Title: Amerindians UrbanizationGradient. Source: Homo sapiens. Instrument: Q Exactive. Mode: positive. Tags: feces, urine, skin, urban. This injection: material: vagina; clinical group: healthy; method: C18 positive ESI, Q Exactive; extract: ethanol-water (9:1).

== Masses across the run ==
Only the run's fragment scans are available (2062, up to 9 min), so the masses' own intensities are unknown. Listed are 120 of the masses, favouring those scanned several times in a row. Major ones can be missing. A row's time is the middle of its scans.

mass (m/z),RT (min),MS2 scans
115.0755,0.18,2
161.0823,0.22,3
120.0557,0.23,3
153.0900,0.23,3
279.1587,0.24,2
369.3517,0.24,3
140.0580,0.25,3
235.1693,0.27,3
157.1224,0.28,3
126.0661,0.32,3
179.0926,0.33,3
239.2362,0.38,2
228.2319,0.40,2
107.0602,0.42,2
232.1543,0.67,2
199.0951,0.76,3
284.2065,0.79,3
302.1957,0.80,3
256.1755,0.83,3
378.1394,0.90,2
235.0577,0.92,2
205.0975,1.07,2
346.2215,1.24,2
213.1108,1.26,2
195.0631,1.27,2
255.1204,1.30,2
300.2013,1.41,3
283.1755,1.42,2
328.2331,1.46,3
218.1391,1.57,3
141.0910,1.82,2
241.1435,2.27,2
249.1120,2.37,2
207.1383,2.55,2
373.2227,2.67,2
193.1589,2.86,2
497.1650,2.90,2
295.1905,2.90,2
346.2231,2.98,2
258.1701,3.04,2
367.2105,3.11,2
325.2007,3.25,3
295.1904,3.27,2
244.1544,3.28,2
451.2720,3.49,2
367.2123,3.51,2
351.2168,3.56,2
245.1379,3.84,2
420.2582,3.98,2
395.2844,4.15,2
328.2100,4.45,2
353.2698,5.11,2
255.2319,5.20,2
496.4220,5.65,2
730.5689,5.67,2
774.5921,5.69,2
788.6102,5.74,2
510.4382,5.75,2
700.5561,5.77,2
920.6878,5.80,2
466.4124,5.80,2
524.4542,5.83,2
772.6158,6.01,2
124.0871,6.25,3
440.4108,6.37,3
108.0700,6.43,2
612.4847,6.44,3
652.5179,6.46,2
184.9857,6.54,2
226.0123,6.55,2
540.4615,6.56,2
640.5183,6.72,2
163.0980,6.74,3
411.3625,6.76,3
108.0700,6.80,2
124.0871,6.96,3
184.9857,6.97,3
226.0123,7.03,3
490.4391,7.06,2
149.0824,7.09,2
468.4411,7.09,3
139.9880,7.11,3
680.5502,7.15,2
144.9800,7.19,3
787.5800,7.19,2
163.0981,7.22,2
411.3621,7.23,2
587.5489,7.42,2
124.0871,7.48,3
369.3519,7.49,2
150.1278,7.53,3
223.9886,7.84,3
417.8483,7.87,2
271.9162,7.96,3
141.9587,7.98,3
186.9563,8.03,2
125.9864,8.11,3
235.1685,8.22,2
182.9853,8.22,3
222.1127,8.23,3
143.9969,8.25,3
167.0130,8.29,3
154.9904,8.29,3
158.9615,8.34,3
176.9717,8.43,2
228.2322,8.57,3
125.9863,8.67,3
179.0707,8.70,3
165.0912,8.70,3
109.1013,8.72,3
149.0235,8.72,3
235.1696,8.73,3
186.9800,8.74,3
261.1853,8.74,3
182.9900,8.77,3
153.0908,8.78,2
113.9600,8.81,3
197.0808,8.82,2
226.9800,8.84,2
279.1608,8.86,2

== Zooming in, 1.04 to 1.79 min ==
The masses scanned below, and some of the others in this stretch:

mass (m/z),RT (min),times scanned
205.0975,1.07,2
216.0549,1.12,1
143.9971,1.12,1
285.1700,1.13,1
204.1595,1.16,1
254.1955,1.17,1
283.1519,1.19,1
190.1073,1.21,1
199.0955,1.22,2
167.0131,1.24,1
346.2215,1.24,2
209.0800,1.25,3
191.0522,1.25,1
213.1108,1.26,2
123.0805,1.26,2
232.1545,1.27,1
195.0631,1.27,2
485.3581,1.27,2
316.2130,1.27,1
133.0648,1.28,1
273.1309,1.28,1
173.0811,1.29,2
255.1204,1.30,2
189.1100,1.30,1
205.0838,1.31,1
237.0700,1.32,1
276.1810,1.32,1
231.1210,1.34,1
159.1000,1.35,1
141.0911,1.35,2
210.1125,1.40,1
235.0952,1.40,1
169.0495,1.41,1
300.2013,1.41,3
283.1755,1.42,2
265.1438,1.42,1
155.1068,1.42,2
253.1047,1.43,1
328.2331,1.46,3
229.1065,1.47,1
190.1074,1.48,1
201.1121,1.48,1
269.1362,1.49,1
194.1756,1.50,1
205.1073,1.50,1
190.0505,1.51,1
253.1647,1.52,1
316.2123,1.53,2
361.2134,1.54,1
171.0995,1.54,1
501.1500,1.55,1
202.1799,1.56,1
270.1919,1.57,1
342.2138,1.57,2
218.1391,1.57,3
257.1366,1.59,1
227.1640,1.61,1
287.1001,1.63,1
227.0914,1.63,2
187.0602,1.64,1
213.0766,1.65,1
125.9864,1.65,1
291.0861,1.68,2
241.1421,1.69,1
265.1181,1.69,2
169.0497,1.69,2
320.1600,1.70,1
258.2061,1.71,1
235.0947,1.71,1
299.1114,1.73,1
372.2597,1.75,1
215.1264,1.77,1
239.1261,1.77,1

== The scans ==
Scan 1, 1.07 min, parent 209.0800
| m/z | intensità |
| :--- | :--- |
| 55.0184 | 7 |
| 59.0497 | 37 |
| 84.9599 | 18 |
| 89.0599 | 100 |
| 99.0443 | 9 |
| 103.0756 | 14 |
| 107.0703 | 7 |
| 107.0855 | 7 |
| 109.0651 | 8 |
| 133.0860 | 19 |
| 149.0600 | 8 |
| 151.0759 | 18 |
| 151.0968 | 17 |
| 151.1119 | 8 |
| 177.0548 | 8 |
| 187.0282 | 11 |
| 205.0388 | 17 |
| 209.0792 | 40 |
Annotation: Best ion formula, uncertain: C11H13O4+. This scan alone may not settle the call.
Peak assignments:
- m/z 55.0184 C3H3O+
- m/z 59.0497 C3H7O+
- m/z 89.0599 C4H9O2+
- m/z 99.0443 C5H7O2+
- m/z 107.0855 C8H11+
- m/z 109.0651 C7H9O+
- m/z 149.0600 C9H9O2+ (C2H4O2 lost)
- m/z 151.0759 C9H11O2+ (C2H2O2 lost)
- m/z 177.0548 C10H9O3+ (CH4O lost)
- m/z 209.0792 precursor

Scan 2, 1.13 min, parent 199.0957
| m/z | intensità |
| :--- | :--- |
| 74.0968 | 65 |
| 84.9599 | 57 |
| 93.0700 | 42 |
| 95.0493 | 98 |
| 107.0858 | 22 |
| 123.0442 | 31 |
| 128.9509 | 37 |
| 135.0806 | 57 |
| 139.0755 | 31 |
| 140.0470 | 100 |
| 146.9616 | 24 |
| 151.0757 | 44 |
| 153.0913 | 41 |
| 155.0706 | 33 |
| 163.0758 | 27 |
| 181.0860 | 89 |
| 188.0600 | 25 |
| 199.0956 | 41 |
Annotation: Composition C10H15O4+; not identified further. This scan alone may not settle the call.
Peak assignments:
- m/z 93.0700 C7H9+
- m/z 95.0493 C6H7O+
- m/z 107.0858 C8H11+ (C2H4O4 lost)
- m/z 123.0442 C7H7O2+ (C3H8O2 lost)
- m/z 135.0806 C9H11O+ (CH2O2 + H2O lost)
- m/z 139.0755 C8H11O2+ (C2H4O2 lost)
- m/z 140.0470 C7H8O3+•
- m/z 151.0757 C9H11O2+ (CH4O2 lost)
- m/z 153.0913 C9H13O2+ (CH2O2 lost)
- m/z 155.0706 C8H11O3+ (C2H4O lost)
- m/z 163.0758 C10H11O2+ (2 H2O lost)
- m/z 181.0860 C10H13O3+ (H2O lost)
- m/z 199.0956 precursor

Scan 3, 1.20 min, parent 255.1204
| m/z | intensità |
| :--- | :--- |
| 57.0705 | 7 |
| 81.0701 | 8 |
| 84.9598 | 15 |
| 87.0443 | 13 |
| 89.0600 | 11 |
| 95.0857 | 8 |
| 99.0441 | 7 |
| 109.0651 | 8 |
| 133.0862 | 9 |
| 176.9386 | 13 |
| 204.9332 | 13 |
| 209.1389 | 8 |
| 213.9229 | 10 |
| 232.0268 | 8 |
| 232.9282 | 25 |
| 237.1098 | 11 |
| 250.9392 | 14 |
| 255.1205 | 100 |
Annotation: Ion C11H20NaO5+, likely [M+Na]+ of C11H20O5; structure open. This scan alone may not settle the call.
Peak assignments:
- m/z 57.0705 C4H9+
- m/z 81.0701 C6H9+
- m/z 87.0443 C4H7O2+
- m/z 89.0600 C4H9O2+
- m/z 95.0857 C7H11+
- m/z 99.0441 C5H7O2+
- m/z 109.0651 C7H9O+
- m/z 133.0862 C6H13O3+
- m/z 237.1098 C11H18NaO4+ (H2O lost)
- m/z 255.1205 precursor

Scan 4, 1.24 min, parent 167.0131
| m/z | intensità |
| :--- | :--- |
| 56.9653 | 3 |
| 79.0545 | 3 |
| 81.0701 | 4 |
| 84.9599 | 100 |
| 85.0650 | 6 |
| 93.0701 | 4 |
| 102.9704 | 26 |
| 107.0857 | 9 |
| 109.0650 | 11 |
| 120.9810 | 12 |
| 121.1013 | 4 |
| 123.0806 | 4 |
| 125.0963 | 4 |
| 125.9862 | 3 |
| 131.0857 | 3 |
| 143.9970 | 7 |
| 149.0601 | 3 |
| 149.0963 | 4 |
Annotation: Likely inorganic or metal-containing ion.

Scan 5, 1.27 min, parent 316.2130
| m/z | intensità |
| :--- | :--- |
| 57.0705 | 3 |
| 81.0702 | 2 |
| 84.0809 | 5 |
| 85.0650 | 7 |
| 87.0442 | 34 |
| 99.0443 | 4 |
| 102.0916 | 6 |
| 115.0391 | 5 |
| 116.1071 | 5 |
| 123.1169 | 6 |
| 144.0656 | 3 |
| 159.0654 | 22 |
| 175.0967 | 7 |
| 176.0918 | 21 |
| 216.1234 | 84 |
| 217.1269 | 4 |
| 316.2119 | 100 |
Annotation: [M+H]+ of C16H29NO5; best candidate, uncertain: COC(=O)CCC(=O)OCCN1C(C)(C)CC(O)CC1(C)C.
Ranked candidates for C16H29NO5 [M+H]+:
- 0.63 COC(=O)CCC(=O)OCCN1C(C)(C)CC(O)CC1(C)C
- 0.06 C=C(CC(=O)OC)OOCCN1C(C)(C)CC(O)CC1(C)C
- 0.03 COC(=O)CCC(=O)OCCN1C(C)(C)CCC(O)C1(C)C
- 0.28 other
Peak assignments:
- m/z 84.0809 C5H10N+
- m/z 85.0650 C5H9O+
- m/z 87.0442 C4H7O2+
- m/z 99.0443 C5H7O2+
- m/z 102.0916 C5H12NO+
- m/z 115.0391 C5H7O3+
- m/z 116.1071 C6H14NO+
- m/z 123.1169 C9H15+
- m/z 159.0654 C7H11O4+
- m/z 175.0967 C8H15O4+
- m/z 176.0918 C7H14NO4+
- m/z 216.1234 C10H18NO4+
- m/z 316.2119 precursor

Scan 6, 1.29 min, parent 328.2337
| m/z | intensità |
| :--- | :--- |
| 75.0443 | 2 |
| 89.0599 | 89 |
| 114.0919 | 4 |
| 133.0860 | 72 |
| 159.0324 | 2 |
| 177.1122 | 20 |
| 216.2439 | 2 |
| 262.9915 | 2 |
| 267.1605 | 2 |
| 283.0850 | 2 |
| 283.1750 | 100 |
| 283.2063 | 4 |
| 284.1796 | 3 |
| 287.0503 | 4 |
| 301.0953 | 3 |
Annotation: [M+NH4]+ of C14H30O7; best candidate, uncertain: CCOCCOCCOCCOCCOCCOCCO.
Ranked candidates for C14H30O7 [M+NH4]+:
- 0.62 CCOCCOCCOCCOCCOCCOCCO
- 0.38 other
Peak assignments:
- m/z 89.0599 C4H9O2+
- m/z 133.0860 C6H13O3+
- m/z 177.1122 C8H17O4+
- m/z 283.1750 C12H27O7+ (C2H7N lost)

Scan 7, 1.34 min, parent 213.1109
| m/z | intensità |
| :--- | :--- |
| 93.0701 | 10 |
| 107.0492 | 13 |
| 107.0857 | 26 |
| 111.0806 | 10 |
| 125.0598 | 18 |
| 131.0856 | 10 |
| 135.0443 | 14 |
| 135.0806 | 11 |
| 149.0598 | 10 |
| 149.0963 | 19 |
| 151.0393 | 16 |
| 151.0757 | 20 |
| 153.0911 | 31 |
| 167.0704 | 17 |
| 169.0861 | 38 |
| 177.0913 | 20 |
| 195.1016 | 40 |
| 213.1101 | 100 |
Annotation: Losses from the precursor: H2O to 195.1016, C2H6O to 167.0704. Small ions: 107.0857 C8H11+, 93.0701 C7H9+.

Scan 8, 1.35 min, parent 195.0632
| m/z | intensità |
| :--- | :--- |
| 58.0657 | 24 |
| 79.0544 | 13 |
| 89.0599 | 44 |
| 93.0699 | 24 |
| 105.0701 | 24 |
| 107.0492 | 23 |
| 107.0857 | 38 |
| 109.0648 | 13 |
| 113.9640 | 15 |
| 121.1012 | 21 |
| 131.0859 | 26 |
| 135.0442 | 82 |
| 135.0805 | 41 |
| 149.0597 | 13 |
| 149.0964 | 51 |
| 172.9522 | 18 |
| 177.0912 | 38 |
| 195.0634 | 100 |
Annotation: Small ions: 93.0699 C7H9+, 89.0599 C4H9O2+, 79.0544 C6H7+, 58.0657 C3H8N+. Possible markers: 89.0599 (polyethylene glycol unit).

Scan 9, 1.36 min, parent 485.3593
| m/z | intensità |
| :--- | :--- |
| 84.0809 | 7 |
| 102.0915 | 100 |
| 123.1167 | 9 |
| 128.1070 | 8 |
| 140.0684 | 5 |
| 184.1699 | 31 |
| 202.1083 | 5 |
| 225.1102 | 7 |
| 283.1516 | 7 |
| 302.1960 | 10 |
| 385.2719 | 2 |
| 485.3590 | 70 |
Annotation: Likely CC1(C)CC(OC(=O)CCC(=O)OC2CC(C)(C)N(CCO)C(C)(C)C2)CC(C)(C)N1CCO (C26H48N2O6, [M+H]+). Likely class: Piperidines.
Ranked candidates for C26H48N2O6 [M+H]+:
- 0.71 CC1(C)CC(OC(=O)CCC(=O)OC2CC(C)(C)N(CCO)C(C)(C)C2)CC(C)(C)N1CCO
- 0.04 CCON1C(C)(C)CC(OC(=O)CCC(=O)OC2CC(C)(C)N(OCC)C(C)(C)C2)CC1(C)C
- 0.25 other
Peak assignments:
- m/z 84.0809 C5H10N+ tetrahydropyridinium (piperidine type)
- m/z 102.0915 C5H12NO+
- m/z 123.1167 C9H15+
- m/z 128.1070 C7H14NO+
- m/z 184.1699 C11H22NO+ from *C1CC(C)(C)N(CCO)C(C)(C)C1
- m/z 202.1083 C9H16NO4+
- m/z 302.1960 C15H28NO5+ from *OC(=O)CCC(=O)OC1CC(C)(C)N(CCO)C(C)(C)C1
- m/z 485.3590 precursor

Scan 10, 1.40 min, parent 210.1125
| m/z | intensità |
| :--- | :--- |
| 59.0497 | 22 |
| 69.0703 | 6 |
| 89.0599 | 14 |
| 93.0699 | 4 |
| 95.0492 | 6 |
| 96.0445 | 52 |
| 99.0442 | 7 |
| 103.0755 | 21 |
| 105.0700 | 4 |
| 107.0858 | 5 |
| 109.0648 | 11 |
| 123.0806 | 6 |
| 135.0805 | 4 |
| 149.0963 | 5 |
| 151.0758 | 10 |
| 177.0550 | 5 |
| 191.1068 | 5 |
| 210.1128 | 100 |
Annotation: Composition C11H16NO3+; not identified further.
Peak assignments:
- m/z 59.0497 C3H7O+
- m/z 69.0703 C5H9+
- m/z 93.0699 C7H9+
- m/z 95.0492 C6H7O+
- m/z 96.0445 C5H6NO+
- m/z 99.0442 C5H7O2+
- m/z 103.0755 C5H11O2+
- m/z 105.0700 C8H9+
- m/z 107.0858 C8H11+
- m/z 109.0648 C7H9O+
- m/z 123.0806 C8H11O+ (C3H5NO2 lost)
- m/z 135.0805 C9H11O+ (C2H5NO2 lost)
- m/z 149.0963 C10H13O+ (CH3NO2 lost)
- m/z 151.0758 C9H11O2+ (C2H5NO lost)
- m/z 210.1128 precursor

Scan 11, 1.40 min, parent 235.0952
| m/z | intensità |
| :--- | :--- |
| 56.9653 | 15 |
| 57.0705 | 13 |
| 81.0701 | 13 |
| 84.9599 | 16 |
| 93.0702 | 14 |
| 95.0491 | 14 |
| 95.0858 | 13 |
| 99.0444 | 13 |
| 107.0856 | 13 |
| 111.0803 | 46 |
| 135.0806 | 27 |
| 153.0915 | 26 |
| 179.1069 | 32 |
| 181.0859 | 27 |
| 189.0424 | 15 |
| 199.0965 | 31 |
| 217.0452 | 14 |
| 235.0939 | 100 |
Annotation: Small ions: 107.0856 C8H11+, 99.0444 C5H7O2+, 95.0858 C7H11+, 93.0702 C7H9+, 81.0701 C6H9+, 57.0705 C4H9+.

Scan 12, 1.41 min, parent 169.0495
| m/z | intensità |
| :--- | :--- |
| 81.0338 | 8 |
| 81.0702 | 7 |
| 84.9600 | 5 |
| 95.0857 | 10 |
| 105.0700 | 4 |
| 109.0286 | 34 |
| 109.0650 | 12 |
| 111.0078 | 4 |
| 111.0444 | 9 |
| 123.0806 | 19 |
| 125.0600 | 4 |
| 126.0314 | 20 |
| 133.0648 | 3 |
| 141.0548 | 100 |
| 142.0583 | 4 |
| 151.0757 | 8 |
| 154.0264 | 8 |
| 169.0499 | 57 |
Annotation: Ion C8H9O4+, likely [M+H]+ of C8H8O4; structure open.
Ranked candidates for C8H8O4 [M+H]+:
- 0.18 2,6-Dimethoxyquinone, COC1=CC(=O)C=C(OC)C1=O
- 0.14 2,5-Dimethoxy-1,4-benzoquinone, COC1=CC(=O)C(OC)=CC1=O
- 0.05 4,5-dimethoxycyclohexa-3,5-diene-1,2-dione, COC1=CC(=O)C(=O)C=C1OC
- 0.04 3,5-dimethoxycyclohexa-3,5-diene-1,2-dione, COC1=CC(=O)C(=O)C(OC)=C1
- 0.59 other
Peak assignments:
- m/z 81.0338 C5H5O+ (C3H4O3 lost)
- m/z 81.0702 C6H9+ (C2O4 lost)
- m/z 109.0286 C6H5O2+ (C2H4O2 lost)
- m/z 111.0078 C5H3O3+ (C3H6O lost)
- m/z 111.0444 C6H7O2+ (C2H2O2 lost)
- m/z 126.0314 C6H6O3+•
- m/z 141.0548 C7H9O3+ (CO lost)
- m/z 169.0499 precursor

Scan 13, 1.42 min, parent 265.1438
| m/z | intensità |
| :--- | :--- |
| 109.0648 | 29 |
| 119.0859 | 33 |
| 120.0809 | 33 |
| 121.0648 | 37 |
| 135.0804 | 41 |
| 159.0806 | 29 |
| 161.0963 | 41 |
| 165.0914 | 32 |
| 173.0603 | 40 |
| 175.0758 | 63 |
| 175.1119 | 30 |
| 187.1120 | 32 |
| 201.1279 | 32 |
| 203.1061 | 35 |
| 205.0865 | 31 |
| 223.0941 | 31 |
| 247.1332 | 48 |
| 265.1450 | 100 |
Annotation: The ion is best explained as C15H21O4+.
Peak assignments:
- m/z 109.0648 C7H9O+
- m/z 119.0859 C9H11+
- m/z 121.0648 C8H9O+
- m/z 135.0804 C9H11O+
- m/z 159.0806 C11H11O+
- m/z 161.0963 C11H13O+
- m/z 165.0914 C10H13O2+
- m/z 175.0758 C11H11O2+ (C4H10O2 lost)
- m/z 175.1119 C12H15O+ (C3H6O3 lost)
- m/z 187.1120 C13H15O+ (C2H6O3 lost)
- m/z 201.1279 C14H17O+ (CH2O2 + H2O lost)
- m/z 203.1061 C13H15O2+ (C2H6O2 lost)
- m/z 205.0865 C12H13O3+ (C3H8O lost)
- m/z 247.1332 C15H19O3+ (H2O lost)
- m/z 265.1450 precursor

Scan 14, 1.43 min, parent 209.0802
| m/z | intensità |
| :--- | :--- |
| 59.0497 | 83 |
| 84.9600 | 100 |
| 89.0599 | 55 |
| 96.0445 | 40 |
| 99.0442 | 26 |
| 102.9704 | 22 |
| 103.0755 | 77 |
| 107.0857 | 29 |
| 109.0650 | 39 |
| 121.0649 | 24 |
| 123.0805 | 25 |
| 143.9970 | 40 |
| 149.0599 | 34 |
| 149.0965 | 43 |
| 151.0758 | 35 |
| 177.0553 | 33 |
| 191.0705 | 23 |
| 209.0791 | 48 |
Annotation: Best ion formula, uncertain: C11H13O4+. This scan alone may not settle the call.
Peak assignments:
- m/z 59.0497 C3H7O+
- m/z 89.0599 C4H9O2+
- m/z 99.0442 C5H7O2+
- m/z 107.0857 C8H11+
- m/z 109.0650 C7H9O+
- m/z 121.0649 C8H9O+ (C3H4O3 lost)
- m/z 123.0805 C8H11O+ (C3H2O3 lost)
- m/z 149.0599 C9H9O2+ (C2H4O2 lost)
- m/z 151.0758 C9H11O2+ (C2H2O2 lost)
- m/z 177.0553 C10H9O3+ (CH4O lost)
- m/z 191.0705 C11H11O3+ (H2O lost)
- m/z 209.0791 precursor

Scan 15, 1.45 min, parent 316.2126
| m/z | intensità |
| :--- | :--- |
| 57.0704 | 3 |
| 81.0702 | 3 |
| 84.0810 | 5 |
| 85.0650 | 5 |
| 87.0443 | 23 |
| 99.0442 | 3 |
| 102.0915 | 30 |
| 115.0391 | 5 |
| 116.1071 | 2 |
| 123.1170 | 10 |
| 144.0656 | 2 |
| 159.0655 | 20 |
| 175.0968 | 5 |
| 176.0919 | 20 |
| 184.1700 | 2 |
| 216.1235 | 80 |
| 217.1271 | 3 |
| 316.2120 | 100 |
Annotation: [M+H]+ of C16H29NO5; best candidate, uncertain: COC(=O)CCC(=O)OCCN1C(C)(C)CC(O)CC1(C)C.
Ranked candidates for C16H29NO5 [M+H]+:
- 0.64 COC(=O)CCC(=O)OCCN1C(C)(C)CC(O)CC1(C)C
- 0.06 C=C(CC(=O)OC)OOCCN1C(C)(C)CC(O)CC1(C)C
- 0.03 COC(=O)CCC(=O)OCCN1C(C)(C)CCC(O)C1(C)C
- 0.27 other
Peak assignments:
- m/z 84.0810 C5H10N+
- m/z 85.0650 C5H9O+
- m/z 87.0443 C4H7O2+
- m/z 99.0442 C5H7O2+
- m/z 102.0915 C5H12NO+
- m/z 115.0391 C5H7O3+
- m/z 123.1170 C9H15+
- m/z 159.0655 C7H11O4+
- m/z 175.0968 C8H15O4+
- m/z 176.0919 C7H14NO4+
- m/z 216.1235 C10H18NO4+
- m/z 316.2120 precursor

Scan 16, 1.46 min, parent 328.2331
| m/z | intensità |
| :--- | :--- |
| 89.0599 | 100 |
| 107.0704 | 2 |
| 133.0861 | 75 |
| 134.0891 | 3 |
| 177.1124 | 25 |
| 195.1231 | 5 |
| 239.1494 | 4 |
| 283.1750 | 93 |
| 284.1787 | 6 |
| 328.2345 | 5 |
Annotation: [M+NH4]+ of C14H30O7; best candidate, uncertain: CCOCCOCCOCCOCCOCCOCCO. Likely class: Organooxygen compounds.
Ranked candidates for C14H30O7 [M+NH4]+:
- 0.63 CCOCCOCCOCCOCCOCCOCCO
- 0.37 other
Peak assignments:
- m/z 89.0599 C4H9O2+
- m/z 133.0861 C6H13O3+
- m/z 177.1124 C8H17O4+
- m/z 195.1231 C8H19O5+
- m/z 239.1494 C10H23O6+ (C4H11NO lost)
- m/z 283.1750 C12H27O7+ (C2H7N lost)
- m/z 328.2345 precursor

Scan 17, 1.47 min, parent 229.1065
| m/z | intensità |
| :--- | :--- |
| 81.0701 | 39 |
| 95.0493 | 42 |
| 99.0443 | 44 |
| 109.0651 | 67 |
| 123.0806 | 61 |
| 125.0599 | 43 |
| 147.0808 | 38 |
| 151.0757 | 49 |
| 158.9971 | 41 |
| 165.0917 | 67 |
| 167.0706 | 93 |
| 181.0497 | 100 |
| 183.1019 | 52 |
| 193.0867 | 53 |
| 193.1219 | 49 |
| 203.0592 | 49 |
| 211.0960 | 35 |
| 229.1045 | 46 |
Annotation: Ion C11H17O5+, likely [M+H]+ of C11H16O5; structure open.
Peak assignments:
- m/z 81.0701 C6H9+
- m/z 95.0493 C6H7O+
- m/z 99.0443 C5H7O2+
- m/z 109.0651 C7H9O+
- m/z 123.0806 C8H11O+
- m/z 125.0599 C7H9O2+
- m/z 147.0808 C10H11O+
- m/z 151.0757 C9H11O2+ (C2H6O3 lost)
- m/z 165.0917 C10H13O2+ (CH2O2 + H2O lost)
- m/z 167.0706 C9H11O3+ (C2H6O2 lost)
- m/z 181.0497 C9H9O4+
- m/z 183.1019 C10H15O3+ (CH2O2 lost)
- m/z 193.0867 C11H13O3+ (2 H2O lost)
- m/z 211.0960 C11H15O4+ (H2O lost)

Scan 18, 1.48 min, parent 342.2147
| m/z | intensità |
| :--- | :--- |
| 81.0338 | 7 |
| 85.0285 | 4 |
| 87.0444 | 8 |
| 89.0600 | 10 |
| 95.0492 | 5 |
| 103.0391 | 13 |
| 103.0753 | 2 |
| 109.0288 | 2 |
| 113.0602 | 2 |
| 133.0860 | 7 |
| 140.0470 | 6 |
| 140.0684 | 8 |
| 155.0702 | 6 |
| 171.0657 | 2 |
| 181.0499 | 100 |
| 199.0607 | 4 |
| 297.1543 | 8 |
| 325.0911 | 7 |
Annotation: Best ion formula, uncertain: C14H32NO8+.
Peak assignments:
- m/z 81.0338 C5H5O+
- m/z 85.0285 C4H5O2+
- m/z 87.0444 C4H7O2+
- m/z 89.0600 C4H9O2+
- m/z 95.0492 C6H7O+
- m/z 103.0391 C4H7O3+
- m/z 133.0860 C6H13O3+
- m/z 155.0702 C8H11O3+
- m/z 181.0499 C9H9O4+
- m/z 297.1543 C12H25O8+ (C2H7N lost)

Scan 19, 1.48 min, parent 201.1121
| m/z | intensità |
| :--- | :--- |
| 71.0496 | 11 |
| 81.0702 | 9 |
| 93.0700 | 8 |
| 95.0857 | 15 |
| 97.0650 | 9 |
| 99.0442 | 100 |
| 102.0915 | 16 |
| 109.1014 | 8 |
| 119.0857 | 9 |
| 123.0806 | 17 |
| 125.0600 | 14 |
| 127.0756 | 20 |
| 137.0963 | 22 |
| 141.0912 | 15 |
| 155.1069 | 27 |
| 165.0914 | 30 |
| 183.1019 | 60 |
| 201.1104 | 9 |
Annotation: Composition C10H17O4+; not identified further.
Peak assignments:
- m/z 71.0496 C4H7O+
- m/z 81.0702 C6H9+
- m/z 93.0700 C7H9+
- m/z 95.0857 C7H11+
- m/z 97.0650 C6H9O+
- m/z 99.0442 C5H7O2+
- m/z 109.1014 C8H13+ (C2H4O4 lost)
- m/z 119.0857 C9H11+
- m/z 123.0806 C8H11O+ (C2H6O3 lost)
- m/z 125.0600 C7H9O2+ (C3H8O2 lost)
- m/z 127.0756 C7H11O2+ (C3H6O2 lost)
- m/z 137.0963 C9H13O+ (CH2O2 + H2O lost)
- m/z 141.0912 C8H13O2+ (C2H4O2 lost)
- m/z 155.1069 C9H15O2+ (CH2O2 lost)
- m/z 165.0914 C10H13O2+ (2 H2O lost)
- m/z 183.1019 C10H15O3+ (H2O lost)
- m/z 201.1104 precursor

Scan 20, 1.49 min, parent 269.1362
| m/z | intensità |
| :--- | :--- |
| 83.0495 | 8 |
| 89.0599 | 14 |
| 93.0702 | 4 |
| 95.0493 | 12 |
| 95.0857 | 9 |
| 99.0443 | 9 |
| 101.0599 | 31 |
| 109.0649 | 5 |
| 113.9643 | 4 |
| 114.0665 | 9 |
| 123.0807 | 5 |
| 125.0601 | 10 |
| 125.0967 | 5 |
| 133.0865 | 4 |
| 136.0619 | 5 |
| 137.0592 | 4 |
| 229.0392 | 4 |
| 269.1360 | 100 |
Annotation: Composition C12H22NaO5+; not identified further. Another ion of the same compound would help confirm this.
Peak assignments:
- m/z 83.0495 C5H7O+
- m/z 89.0599 C4H9O2+
- m/z 93.0702 C7H9+
- m/z 95.0493 C6H7O+
- m/z 95.0857 C7H11+
- m/z 99.0443 C5H7O2+
- m/z 101.0599 C5H9O2+
- m/z 109.0649 C7H9O+
- m/z 123.0807 C8H11O+
- m/z 125.0601 C7H9O2+
- m/z 125.0967 C8H13O+
- m/z 133.0865 C6H13O3+
- m/z 137.0592 C8H9O2+
- m/z 269.1360 precursor

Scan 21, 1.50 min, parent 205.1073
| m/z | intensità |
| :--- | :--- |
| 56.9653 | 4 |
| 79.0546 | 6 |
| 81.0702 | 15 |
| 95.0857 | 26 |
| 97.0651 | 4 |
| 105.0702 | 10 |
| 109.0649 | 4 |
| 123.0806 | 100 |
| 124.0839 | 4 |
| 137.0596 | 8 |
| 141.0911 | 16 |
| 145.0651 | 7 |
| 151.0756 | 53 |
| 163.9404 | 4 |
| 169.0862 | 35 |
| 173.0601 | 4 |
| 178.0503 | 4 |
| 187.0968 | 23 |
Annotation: Ion C9H17O5+, likely [M+H]+ of C9H16O5; structure open.
Peak assignments:
- m/z 79.0546 C6H7+
- m/z 81.0702 C6H9+
- m/z 95.0857 C7H11+
- m/z 97.0651 C6H9O+
- m/z 105.0702 C8H9+
- m/z 109.0649 C7H9O+
- m/z 123.0806 C8H11O+
- m/z 137.0596 C8H9O2+
- m/z 141.0911 C8H13O2+ (CH2O2 + H2O lost)
- m/z 151.0756 C9H11O2+ (3 H2O lost)
- m/z 169.0862 C9H13O3+ (2 H2O lost)
- m/z 187.0968 C9H15O4+ (H2O lost)

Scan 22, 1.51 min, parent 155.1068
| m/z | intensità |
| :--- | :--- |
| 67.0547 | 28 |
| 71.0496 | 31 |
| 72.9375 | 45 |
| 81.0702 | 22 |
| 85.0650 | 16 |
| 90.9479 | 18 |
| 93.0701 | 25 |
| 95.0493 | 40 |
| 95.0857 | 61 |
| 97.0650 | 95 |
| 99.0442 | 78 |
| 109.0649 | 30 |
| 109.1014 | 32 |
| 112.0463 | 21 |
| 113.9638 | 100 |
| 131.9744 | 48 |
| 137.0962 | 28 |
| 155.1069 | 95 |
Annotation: Composition C9H15O2+; not identified further. Possibly formed in the source.
Peak assignments:
- m/z 67.0547 C5H7+ (C4H8O2 lost)
- m/z 71.0496 C4H7O+ (C5H8O lost)
- m/z 81.0702 C6H9+ (C3H6O2 lost)
- m/z 85.0650 C5H9O+ (C4H6O lost)
- m/z 93.0701 C7H9+ (C2H6O2 lost)
- m/z 95.0493 C6H7O+ (C3H8O lost)
- m/z 95.0857 C7H11+ (C2H4O2 lost)
- m/z 97.0650 C6H9O+ (C3H6O lost)
- m/z 99.0442 C5H7O2+ (C4H8 lost)
- m/z 109.0649 C7H9O+ (C2H6O lost)
- m/z 109.1014 C8H13+ (CH2O2 lost)
- m/z 137.0962 C9H13O+ (H2O lost)
- m/z 155.1069 precursor

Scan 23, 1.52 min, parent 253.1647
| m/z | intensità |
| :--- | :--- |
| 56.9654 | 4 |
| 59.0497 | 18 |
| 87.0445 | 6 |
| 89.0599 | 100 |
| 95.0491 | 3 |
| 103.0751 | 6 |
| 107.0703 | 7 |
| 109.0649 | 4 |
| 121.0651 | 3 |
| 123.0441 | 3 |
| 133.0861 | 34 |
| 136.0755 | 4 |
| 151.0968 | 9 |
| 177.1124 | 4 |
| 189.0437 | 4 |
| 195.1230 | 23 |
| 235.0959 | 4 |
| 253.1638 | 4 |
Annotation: Level 3: related to the [M+H]+ ion of Tetraethyleneglycol monobutyl ether, CCCCOCCOCCOCCOCCO, with +O -CH2 (+1.9793 Da). (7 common, 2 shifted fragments) That gives C11H24O6 ([M+H]+). The formula is firmer than the structure.
Peak assignments:
- m/z 59.0497 C3H7O+
- m/z 87.0445 C4H7O2+
- m/z 89.0599 C4H9O2+
- m/z 103.0751 C5H11O2+
- m/z 107.0703 C4H11O3+
- m/z 133.0861 C6H13O3+
- m/z 151.0968 C6H15O4+
- m/z 177.1124 C8H17O4+ (C3H8O2 lost)
- m/z 195.1230 C8H19O5+ (C3H6O lost)
- m/z 253.1638 precursor

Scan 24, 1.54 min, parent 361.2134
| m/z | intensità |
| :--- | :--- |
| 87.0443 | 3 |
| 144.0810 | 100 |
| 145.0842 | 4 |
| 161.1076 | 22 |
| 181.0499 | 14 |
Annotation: Ion C20H29N2O4+, likely [M+H]+ of C20H28N2O4; structure open.
Ranked candidates for C20H28N2O4 [M+H]+:
- 0.14 O=C(CCCCCCCC(O)C(=O)O)NCCc1c[nH]c2ccccc12 (in silico)
- 0.05 O=C(O)CCCCCCC(O)CC(=O)NCCc1c[nH]c2ccccc12 (in silico)
- 0.81 other
Peak assignments:
- m/z 144.0810 C10H10N+
- m/z 161.1076 C10H13N2+
- m/z 181.0499 C9H9O4+

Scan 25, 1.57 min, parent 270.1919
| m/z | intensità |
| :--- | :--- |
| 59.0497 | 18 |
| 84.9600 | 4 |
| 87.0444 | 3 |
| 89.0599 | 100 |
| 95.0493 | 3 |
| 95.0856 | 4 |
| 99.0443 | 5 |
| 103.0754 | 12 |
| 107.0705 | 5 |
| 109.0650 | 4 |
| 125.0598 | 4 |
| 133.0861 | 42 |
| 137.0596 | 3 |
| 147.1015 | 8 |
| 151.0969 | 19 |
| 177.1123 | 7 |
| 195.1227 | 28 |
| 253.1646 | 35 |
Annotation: Elutes with scan 23, and the two masses fit one molecule, C11H24O6, as [M+H]+ there and [M+NH4]+ here. The ion is then C11H28NO6+.
Ranked candidates for C11H24O6 [M+NH4]+:
- 0.10 CC(CO)OCCOCCOCCOCCO (in silico)
- 0.10 CC(O)COCCOCCOCCOCCO
- 0.07 2,5,8,11,14-Pentaoxahexadecan-16-ol, COCCOCCOCCOCCOCCO
- 0.73 other
Peak assignments:
- m/z 59.0497 C3H7O+
- m/z 89.0599 C4H9O2+
- m/z 95.0856 C7H11+
- m/z 99.0443 C5H7O2+
- m/z 103.0754 C5H11O2+
- m/z 107.0705 C4H11O3+
- m/z 125.0598 C7H9O2+
- m/z 133.0861 C6H13O3+
- m/z 147.1015 C7H15O3+
- m/z 151.0969 C6H15O4+
- m/z 177.1123 C8H17O4+
- m/z 195.1227 C8H19O5+ (C3H9NO lost)
- m/z 253.1646 C11H25O6+ (NH3 lost)

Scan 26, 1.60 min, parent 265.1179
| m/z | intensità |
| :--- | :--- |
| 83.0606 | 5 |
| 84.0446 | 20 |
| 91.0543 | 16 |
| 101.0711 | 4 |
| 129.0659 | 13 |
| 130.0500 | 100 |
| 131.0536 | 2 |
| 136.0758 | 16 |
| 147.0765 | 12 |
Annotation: Phenylacetylglutamine, C13H16N2O4, [M+H]+, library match (level 2). SMILES O=C(O)C(CCC(N)=O)NC(=O)Cc1ccccc1.
Peak assignments:
- m/z 83.0606 C4H7N2+
- m/z 84.0446 C4H6NO+
- m/z 91.0543 C7H7+ benzyl/tropylium
- m/z 101.0711 C4H9N2O+
- m/z 129.0659 C5H9N2O2+
- m/z 130.0500 C5H8NO3+ from *C(CCC(N)=O)C(=O)O
- m/z 136.0758 C8H10NO+ from *NC(=O)Cc1ccccc1
- m/z 147.0765 C5H11N2O3+ from *NC(CCC(N)=O)C(=O)O

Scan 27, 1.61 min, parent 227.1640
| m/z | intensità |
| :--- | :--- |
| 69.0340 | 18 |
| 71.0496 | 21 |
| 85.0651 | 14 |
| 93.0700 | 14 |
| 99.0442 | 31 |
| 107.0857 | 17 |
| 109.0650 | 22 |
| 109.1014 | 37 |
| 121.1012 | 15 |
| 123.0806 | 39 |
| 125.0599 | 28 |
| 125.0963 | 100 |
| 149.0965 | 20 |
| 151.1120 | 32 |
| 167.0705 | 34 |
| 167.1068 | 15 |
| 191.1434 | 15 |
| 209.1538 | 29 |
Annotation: Composition C13H23O3+; not identified further.
Peak assignments:
- m/z 69.0340 C4H5O+
- m/z 71.0496 C4H7O+
- m/z 85.0651 C5H9O+
- m/z 93.0700 C7H9+
- m/z 99.0442 C5H7O2+
- m/z 107.0857 C8H11+
- m/z 109.0650 C7H9O+
- m/z 109.1014 C8H13+
- m/z 123.0806 C8H11O+
- m/z 125.0599 C7H9O2+
- m/z 125.0963 C8H13O+
- m/z 149.0965 C10H13O+
- m/z 151.1120 C10H15O+ (C3H8O2 lost)
- m/z 167.1068 C10H15O2+ (C3H8O lost)
- m/z 191.1434 C13H19O+ (2 H2O lost)
- m/z 209.1538 C13H21O2+ (H2O lost)

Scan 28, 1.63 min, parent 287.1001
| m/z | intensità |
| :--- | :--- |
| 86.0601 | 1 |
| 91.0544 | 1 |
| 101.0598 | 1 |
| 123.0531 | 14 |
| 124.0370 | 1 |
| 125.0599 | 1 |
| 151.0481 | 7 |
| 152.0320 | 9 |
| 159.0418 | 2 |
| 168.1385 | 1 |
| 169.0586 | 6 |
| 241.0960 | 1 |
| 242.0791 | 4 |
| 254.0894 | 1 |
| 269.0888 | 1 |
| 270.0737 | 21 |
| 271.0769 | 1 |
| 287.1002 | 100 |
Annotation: Comes out with scan 26, and together they fit one molecule, C13H16N2O4, as [M+H]+ there and [M+Na]+ here. Phenylacetylglutamine, C13H16N2O4, [M+Na]+, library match (level 2). SMILES NC(=O)CCC(NC(=O)Cc1ccccc1)C(=O)O.
Peak assignments:
- m/z 123.0531 C4H8N2NaO+
- m/z 151.0481 C5H8N2NaO2+
- m/z 152.0320 C5H7NNaO3+
- m/z 169.0586 C5H10N2NaO3+
- m/z 270.0737 C13H13NNaO4+ (NH3 lost)
- m/z 287.1002 precursor

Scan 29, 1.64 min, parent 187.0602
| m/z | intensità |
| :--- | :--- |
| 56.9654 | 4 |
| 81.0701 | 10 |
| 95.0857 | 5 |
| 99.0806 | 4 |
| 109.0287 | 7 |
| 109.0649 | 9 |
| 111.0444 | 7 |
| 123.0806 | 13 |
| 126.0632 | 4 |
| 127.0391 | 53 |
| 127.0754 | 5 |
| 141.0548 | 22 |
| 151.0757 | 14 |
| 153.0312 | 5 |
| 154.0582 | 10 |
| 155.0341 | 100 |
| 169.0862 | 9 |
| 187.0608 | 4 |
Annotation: Ion C8H11O5+, likely [M+H]+ of C8H10O5; structure open.
Ranked candidates for C8H10O5 [M+H]+:
- 0.08 5,6-dimethoxybenzene-1,2,4-triol, COc1c(O)cc(O)c(O)c1OC
- 0.07 3,6-dimethoxybenzene-1,2,4-triol, COc1cc(O)c(OC)c(O)c1O (in silico)
- 0.04 2,4-dimethoxybenzene-1,3,5-triol, COc1c(O)cc(O)c(OC)c1O
- 0.04 4R-Talactone B, COC(=O)CC1=C(O)C(=O)OC1C
- 0.77 other
Peak assignments:
- m/z 81.0701 C6H9+
- m/z 99.0806 C6H11O+ (C2O4 lost)
- m/z 109.0287 C6H5O2+ (C2H6O3 lost)
- m/z 109.0649 C7H9O+ (CH2O4 lost)
- m/z 111.0444 C6H7O2+ (C2H4O3 lost)
- m/z 127.0391 C6H7O3+ (C2H4O2 lost)
- m/z 141.0548 C7H9O3+ (CH2O2 lost)
- m/z 155.0341 C7H7O4+ (CH4O lost)
- m/z 187.0608 precursor

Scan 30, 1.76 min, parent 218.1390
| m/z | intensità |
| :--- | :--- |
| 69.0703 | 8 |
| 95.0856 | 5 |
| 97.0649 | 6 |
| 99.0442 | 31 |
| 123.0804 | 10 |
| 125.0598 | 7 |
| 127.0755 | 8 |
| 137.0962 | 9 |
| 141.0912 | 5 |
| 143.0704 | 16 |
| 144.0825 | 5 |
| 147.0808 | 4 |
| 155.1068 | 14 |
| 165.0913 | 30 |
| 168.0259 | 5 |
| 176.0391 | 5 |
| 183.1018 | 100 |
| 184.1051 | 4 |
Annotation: Ion C10H20NO4+, likely [M+NH4]+ of C10H16O4; structure open.
Ranked candidates for C10H16O4 [M+NH4]+:
- 0.17 6,9-dioxo-decanoic acid, CC(=O)CCC(=O)CCCCC(=O)O
- 0.83 other
Peak assignments:
- m/z 69.0703 C5H9+
- m/z 95.0856 C7H11+
- m/z 97.0649 C6H9O+
- m/z 99.0442 C5H7O2+
- m/z 123.0804 C8H11O+
- m/z 125.0598 C7H9O2+
- m/z 127.0755 C7H11O2+ (C3H9NO2 lost)
- m/z 137.0962 C9H13O+
- m/z 141.0912 C8H13O2+ (C2H7NO2 lost)
- m/z 143.0704 C7H11O3+ (C3H9NO lost)
- m/z 147.0808 C10H11O+
- m/z 155.1068 C9H15O2+ (CH5NO2 lost)
- m/z 165.0913 C10H13O2+ (2 H2O + NH3 lost)
- m/z 183.1018 C10H15O3+ (H2O + NH3 lost)

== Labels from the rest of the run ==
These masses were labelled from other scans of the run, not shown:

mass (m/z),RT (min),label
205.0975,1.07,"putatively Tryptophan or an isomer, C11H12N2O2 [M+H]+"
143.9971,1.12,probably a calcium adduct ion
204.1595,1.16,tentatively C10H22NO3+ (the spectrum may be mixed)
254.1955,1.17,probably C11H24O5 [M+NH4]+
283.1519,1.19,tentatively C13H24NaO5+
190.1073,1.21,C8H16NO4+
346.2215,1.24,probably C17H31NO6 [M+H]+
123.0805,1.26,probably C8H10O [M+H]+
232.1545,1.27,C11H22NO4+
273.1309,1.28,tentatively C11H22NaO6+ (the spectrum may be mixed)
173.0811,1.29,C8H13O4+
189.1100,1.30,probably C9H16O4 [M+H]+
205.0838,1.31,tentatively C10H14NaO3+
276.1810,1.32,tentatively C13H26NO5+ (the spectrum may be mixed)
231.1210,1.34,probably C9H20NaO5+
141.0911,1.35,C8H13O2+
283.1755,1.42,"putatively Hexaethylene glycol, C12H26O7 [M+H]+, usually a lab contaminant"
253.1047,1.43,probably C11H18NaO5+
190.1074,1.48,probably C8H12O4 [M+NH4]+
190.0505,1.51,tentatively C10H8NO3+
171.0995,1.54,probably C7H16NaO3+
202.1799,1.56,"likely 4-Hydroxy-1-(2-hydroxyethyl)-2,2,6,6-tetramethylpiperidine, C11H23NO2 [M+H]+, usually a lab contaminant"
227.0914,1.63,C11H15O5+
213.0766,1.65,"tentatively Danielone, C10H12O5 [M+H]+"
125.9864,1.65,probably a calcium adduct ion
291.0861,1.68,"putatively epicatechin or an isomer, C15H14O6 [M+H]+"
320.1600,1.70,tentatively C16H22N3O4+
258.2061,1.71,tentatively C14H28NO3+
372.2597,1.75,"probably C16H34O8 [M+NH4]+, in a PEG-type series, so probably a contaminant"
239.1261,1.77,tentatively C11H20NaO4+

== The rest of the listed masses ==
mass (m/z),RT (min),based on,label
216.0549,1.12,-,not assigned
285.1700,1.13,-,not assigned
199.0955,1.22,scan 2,probably C10H15O4+
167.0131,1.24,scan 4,probably an inorganic or metal-containing ion
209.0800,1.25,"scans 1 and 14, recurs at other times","tentatively C11H13O4+ (perhaps background, or a peak's tail)"
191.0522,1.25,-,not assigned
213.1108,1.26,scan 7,not assigned
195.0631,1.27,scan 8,not assigned
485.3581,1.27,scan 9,"likely CC1(C)CC(OC(=O)CCC(=O)OC2CC(C)(C)N(CCO)C(C)(C)C2)CC(C)(C)N1CCO, C26H48N2O6 [M+H]+, usually a lab contaminant"
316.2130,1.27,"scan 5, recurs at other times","tentatively COC(=O)CCC(=O)OCCN1C(C)(C)CC(O)CC1(C)C, C16H29NO5 [M+H]+, usually a lab contaminant (perhaps background, or a peak's tail)"
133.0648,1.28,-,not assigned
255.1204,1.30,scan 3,probably C11H20O5 [M+Na]+
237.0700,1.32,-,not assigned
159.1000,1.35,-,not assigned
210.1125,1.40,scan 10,C11H16NO3+
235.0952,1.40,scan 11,not assigned
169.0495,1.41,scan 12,probably C8H8O4 [M+H]+
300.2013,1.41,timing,"probably [M+NH4]+ of the molecule that gives 283.1755 (putatively Hexaethylene glycol), usually a lab contaminant"
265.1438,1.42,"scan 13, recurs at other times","C15H21O4+ (perhaps background, or a peak's tail)"
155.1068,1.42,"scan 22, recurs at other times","C9H15O2+ (perhaps background, or a peak's tail)"
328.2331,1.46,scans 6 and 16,"tentatively CCOCCOCCOCCOCCOCCOCCO, C14H30O7 [M+NH4]+, usually a lab contaminant"
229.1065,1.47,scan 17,probably C11H16O5 [M+H]+
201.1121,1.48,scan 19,C10H17O4+
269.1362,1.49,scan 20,probably C12H22NaO5+
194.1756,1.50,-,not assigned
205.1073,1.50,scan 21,probably C9H16O5 [M+H]+
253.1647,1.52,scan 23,probably C11H24O6 [M+H]+
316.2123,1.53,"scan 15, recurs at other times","tentatively COC(=O)CCC(=O)OCCN1C(C)(C)CC(O)CC1(C)C, C16H29NO5 [M+H]+, usually a lab contaminant (perhaps background, or a peak's tail)"
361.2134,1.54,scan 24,probably C20H28N2O4 [M+H]+
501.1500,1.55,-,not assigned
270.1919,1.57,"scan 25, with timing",probably [M+NH4]+ of the molecule that gives 253.1647 (C11H24O6)
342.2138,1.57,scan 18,tentatively C14H32NO8+
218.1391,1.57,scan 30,probably C10H16O4 [M+NH4]+
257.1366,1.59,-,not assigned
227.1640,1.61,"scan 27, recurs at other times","C13H23O3+ (perhaps background, or a peak's tail)"
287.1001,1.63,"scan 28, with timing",probably [M+Na]+ of the molecule that gives 265.1181 (putatively Phenylacetylglutamine)
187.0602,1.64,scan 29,probably C8H10O5 [M+H]+
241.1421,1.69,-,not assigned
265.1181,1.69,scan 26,"putatively Phenylacetylglutamine, C13H16N2O4 [M+H]+"
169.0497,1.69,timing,probably [M+H-H2O]+ of the molecule that gives 187.0602 (C8H10O5)
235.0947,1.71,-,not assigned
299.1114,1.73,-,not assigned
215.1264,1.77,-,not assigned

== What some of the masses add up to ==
- At 1.42 min, 2 masses probably come from one molecule, putatively Hexaethylene glycol (C12H26O7), usually a lab contaminant: 283.1755 [M+H]+ and 300.2013 [M+NH4]+.
- At 1.52 min, 2 masses probably come from one molecule, C11H24O6: 253.1647 [M+H]+ and 270.1919 [M+NH4]+.
- At 1.64 min, 2 masses probably come from one molecule, C8H10O5: 187.0602 [M+H]+ and 169.0497 [M+H-H2O]+.
- At 1.69 min, 2 masses probably come from one molecule, putatively Phenylacetylglutamine (C13H16N2O4): 265.1181 [M+H]+ and 287.1001 [M+Na]+.